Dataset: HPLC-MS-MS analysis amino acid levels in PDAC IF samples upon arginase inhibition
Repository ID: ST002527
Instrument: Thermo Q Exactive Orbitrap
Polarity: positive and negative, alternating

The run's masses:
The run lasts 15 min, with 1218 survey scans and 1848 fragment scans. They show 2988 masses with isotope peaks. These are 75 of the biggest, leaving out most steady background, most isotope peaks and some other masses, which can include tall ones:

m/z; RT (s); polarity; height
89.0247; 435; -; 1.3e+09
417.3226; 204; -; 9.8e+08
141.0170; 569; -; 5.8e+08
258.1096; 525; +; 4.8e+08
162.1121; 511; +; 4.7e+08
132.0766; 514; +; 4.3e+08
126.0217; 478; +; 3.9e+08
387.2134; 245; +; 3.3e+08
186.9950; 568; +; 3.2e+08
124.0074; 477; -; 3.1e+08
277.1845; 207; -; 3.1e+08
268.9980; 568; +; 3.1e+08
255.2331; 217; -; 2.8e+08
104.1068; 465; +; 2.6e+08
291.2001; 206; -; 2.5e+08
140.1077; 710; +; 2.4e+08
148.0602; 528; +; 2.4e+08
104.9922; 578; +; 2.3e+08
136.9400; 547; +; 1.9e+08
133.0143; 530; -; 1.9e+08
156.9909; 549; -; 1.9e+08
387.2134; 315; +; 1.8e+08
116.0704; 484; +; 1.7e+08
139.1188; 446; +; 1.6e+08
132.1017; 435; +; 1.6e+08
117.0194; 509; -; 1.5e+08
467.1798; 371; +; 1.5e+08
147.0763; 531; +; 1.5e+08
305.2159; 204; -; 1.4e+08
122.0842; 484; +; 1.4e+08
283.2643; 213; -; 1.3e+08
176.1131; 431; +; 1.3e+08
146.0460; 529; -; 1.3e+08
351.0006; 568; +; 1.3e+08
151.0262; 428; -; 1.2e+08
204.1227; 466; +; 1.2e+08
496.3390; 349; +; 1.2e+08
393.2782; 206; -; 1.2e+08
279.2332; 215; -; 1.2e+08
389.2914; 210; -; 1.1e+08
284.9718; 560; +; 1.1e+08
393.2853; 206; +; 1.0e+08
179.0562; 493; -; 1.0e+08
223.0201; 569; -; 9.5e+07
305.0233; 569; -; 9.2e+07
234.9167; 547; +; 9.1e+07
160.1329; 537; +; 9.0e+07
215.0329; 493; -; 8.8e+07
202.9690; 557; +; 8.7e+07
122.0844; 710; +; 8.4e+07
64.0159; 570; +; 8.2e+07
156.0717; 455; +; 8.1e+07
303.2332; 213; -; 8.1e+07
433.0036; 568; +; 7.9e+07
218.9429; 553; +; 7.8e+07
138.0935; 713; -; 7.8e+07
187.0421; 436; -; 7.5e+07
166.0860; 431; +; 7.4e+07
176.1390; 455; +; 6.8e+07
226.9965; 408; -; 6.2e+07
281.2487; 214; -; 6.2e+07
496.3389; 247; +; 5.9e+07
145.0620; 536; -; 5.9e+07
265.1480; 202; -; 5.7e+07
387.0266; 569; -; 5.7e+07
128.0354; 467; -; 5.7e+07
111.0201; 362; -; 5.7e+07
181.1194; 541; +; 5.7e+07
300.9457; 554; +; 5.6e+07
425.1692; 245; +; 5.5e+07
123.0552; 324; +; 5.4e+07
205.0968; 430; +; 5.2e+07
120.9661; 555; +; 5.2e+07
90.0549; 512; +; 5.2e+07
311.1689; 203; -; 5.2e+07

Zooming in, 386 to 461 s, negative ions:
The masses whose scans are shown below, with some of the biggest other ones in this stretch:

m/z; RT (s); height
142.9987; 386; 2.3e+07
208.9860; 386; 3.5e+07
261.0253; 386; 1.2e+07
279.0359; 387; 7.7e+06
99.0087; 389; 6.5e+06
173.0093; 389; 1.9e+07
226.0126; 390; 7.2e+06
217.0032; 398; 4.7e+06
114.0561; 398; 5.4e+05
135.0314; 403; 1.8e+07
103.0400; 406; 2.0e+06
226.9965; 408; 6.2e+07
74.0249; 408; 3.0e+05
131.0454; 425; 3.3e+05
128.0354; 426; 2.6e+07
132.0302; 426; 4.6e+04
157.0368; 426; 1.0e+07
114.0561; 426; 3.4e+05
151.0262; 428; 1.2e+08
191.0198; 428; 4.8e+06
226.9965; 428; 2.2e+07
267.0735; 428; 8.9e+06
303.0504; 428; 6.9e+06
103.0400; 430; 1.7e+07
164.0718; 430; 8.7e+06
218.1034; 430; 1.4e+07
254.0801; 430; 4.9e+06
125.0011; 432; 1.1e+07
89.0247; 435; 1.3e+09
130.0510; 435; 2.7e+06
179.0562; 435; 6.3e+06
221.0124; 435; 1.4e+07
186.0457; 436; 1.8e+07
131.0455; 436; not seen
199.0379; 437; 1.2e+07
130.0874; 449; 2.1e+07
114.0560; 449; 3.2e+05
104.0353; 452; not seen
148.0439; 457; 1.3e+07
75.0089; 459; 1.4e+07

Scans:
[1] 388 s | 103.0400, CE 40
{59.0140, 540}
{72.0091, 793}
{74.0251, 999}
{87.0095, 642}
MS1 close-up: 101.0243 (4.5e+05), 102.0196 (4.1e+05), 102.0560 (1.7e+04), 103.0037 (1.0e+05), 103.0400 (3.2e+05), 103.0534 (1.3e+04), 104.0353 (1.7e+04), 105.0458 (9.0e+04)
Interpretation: C4H7O3-; most likely C4H8O3 as [M-H]-. No structure assigned.

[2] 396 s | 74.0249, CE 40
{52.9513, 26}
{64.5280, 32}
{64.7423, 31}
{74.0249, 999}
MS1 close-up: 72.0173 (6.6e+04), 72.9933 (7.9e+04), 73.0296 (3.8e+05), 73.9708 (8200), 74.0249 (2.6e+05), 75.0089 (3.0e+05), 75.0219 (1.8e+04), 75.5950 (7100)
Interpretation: Composition C2H4NO2-; not identified further. May be an in-source fragment.

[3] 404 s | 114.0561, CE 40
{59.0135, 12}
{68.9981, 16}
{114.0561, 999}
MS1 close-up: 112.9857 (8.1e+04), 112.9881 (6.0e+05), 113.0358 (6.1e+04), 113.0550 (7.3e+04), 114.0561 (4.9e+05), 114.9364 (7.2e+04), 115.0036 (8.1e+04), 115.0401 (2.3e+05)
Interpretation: C5H8NO2-; most likely C5H9NO2 as [M-H]-. No structure assigned. This scan alone may not settle the call. Estimated probability 0.88.
Peak formulas, by exact mass: 59.0135 = C2H3O2- | 68.9981 = C3HO2- | 114.0561 = C5H8NO2- precursor
Ranked candidates for C5H9NO2 [M-H]-: Proline, O=C(O)C1CCCN1 40% | something else 60%

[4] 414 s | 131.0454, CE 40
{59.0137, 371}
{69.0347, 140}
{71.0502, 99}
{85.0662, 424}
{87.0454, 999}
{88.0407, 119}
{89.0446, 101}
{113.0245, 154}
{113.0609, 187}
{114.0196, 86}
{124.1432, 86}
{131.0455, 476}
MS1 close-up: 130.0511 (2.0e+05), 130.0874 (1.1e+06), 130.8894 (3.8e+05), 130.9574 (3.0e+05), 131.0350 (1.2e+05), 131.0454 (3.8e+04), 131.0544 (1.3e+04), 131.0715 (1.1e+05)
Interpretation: Small ions: 114.0196 C4H4NO3-, 88.0407 C3H6NO2-, 87.0454 C4H7O2-, 59.0137 C2H3O2-. The spectrum may be mixed.

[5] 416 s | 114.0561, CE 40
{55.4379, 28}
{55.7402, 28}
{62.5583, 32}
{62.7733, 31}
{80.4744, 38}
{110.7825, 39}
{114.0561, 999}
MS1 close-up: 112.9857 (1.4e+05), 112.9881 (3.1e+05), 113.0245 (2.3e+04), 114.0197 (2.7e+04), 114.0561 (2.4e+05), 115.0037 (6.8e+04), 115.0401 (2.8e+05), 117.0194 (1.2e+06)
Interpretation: Tentative composition C5H8NO2-. This scan alone may not settle the call.

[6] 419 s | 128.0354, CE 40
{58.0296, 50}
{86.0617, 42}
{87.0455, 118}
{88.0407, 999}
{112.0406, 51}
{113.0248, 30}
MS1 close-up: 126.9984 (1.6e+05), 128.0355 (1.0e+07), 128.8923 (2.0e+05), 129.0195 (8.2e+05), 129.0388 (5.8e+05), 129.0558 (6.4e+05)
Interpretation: Tentative composition C5H6NO3-. Estimated probability 0.51.
Peak formulas, by exact mass: 58.0296 = C2H4NO-

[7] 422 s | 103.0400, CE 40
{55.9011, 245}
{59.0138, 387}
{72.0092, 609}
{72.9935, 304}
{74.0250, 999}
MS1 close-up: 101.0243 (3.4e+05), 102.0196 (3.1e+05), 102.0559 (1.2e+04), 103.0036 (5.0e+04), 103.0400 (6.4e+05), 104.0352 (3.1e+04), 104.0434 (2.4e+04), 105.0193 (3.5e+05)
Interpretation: Composition C4H7O3-; not identified further. Much of the strong signal is not assigned to this ion.

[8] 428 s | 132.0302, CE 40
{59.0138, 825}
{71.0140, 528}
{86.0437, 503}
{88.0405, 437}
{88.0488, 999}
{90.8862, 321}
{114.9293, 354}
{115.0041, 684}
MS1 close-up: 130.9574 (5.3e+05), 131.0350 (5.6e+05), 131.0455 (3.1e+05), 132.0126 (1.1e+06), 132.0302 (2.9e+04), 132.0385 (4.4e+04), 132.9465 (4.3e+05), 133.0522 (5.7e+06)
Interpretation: Composition C4H6NO4-; not identified further. Estimated probability 1.00. Class: Carboxylic acids and derivatives. The spectrum may be mixed.
Peak formulas, by exact mass: 59.0138 = C2H3O2- | 71.0140 = C3H3O2- | 88.0405 = C3H6NO2- | 115.0041 = C4H3O4-

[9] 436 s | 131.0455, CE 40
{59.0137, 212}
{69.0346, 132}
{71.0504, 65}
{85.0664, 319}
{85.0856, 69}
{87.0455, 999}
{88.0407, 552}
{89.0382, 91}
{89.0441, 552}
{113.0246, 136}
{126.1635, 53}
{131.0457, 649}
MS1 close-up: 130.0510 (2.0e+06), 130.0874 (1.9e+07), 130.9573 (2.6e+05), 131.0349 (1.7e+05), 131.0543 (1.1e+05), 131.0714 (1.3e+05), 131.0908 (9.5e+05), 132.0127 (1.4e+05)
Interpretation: Precursor loses HNCO to 88.0407. Small ions: 88.0407 C3H6NO2-, 87.0455 C4H7O2-, 59.0137 C2H3O2-.

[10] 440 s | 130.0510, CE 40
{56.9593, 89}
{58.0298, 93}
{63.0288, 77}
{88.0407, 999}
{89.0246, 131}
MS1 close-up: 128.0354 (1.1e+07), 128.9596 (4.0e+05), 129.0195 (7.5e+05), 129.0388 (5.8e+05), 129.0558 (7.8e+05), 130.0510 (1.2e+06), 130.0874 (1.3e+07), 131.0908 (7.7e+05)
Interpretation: Composition C5H8NO3-; not identified further. Estimated probability 0.98. Class: Carboxylic acids and derivatives. This scan alone may not settle the call. The spectrum may be mixed.
Peak formulas, by exact mass: 58.0298 = C2H4NO- | 88.0407 = C3H6NO2- | 89.0246 = C3H5O3-

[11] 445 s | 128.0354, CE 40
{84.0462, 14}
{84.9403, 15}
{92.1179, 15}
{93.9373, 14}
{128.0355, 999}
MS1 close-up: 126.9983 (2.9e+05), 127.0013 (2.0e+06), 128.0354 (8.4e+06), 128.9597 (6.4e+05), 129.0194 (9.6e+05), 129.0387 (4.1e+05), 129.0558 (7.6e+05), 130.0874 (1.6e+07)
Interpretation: Composition C5H6NO3-; not identified further. This scan alone may not settle the call.

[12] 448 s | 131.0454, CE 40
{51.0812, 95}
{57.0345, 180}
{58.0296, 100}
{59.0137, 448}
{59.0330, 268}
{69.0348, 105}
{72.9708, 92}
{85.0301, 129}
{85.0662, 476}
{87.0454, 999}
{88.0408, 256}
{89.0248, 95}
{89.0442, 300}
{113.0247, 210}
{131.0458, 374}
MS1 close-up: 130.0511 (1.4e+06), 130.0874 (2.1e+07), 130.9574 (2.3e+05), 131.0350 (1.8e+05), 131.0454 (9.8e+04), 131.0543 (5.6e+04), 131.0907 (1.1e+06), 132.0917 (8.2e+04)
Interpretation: Small ions: 89.0248 C3H5O3-, 88.0408 C3H6NO2-, 87.0454 C4H7O2-, 59.0137 C2H3O2-, 58.0296 C2H4NO-, 57.0345 C3H5O-. The spectrum may be mixed.

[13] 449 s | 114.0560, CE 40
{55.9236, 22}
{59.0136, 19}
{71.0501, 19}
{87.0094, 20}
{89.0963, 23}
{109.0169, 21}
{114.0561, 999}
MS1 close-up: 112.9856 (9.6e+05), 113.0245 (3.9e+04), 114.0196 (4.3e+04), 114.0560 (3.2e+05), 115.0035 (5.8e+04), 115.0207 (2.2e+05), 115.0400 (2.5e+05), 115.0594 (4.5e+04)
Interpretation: Tentative composition C5H8NO2-.

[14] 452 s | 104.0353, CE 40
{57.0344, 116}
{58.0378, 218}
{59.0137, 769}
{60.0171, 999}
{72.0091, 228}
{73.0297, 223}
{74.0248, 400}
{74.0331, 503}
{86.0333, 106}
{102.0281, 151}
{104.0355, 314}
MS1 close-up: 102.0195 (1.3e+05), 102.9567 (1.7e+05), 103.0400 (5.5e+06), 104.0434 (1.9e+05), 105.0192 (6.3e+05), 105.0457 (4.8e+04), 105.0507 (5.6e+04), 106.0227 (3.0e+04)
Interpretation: Precursor loses CH2O to 74.0248, CH4O to 72.0091, CH3NO to 59.0137. Small ions: 74.0248 C2H4NO2-, 73.0297 C3H5O2-, 72.0091 C2H2NO2-, 59.0137 C2H3O2-, 57.0344 C3H5O-.

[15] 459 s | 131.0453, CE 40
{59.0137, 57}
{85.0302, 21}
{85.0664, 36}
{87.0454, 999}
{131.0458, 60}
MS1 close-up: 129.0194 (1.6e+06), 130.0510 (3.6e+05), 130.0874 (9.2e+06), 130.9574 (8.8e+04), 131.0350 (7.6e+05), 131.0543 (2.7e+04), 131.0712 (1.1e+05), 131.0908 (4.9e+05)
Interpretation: Small ions: 87.0454 C4H7O2-, 59.0137 C2H3O2-. The spectrum may be mixed.

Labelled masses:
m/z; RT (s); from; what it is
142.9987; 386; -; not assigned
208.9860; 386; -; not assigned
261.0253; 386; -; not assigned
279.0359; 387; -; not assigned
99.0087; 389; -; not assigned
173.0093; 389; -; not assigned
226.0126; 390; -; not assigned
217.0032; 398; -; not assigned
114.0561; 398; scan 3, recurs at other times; probably C5H9NO2 [M-H]- (perhaps background, or a peak's tail)
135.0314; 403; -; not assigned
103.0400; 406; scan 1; probably C4H8O3 [M-H]-
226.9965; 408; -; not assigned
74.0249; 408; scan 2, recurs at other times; probably C2H4NO2- (perhaps background, or a peak's tail)
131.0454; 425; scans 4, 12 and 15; not assigned
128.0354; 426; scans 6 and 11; tentatively C5H6NO3-
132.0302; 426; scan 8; C4H6NO4- (the spectrum may be mixed)
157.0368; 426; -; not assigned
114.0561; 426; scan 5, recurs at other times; tentatively C5H8NO2- (perhaps background, or a peak's tail)
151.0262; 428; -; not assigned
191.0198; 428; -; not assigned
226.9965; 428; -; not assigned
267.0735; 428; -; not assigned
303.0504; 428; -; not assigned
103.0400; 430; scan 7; probably C4H7O3- (the spectrum may be mixed)
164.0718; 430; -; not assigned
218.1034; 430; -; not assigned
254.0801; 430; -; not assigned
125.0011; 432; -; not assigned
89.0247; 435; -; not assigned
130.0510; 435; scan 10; probably C5H8NO3- (the spectrum may be mixed)
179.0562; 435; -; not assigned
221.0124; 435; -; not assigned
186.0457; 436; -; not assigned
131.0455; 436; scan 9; not assigned
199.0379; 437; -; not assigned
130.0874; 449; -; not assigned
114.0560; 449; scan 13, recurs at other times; tentatively C5H8NO2- (perhaps background, or a peak's tail)
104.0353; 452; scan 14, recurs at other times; not assigned (perhaps background, or a peak's tail)
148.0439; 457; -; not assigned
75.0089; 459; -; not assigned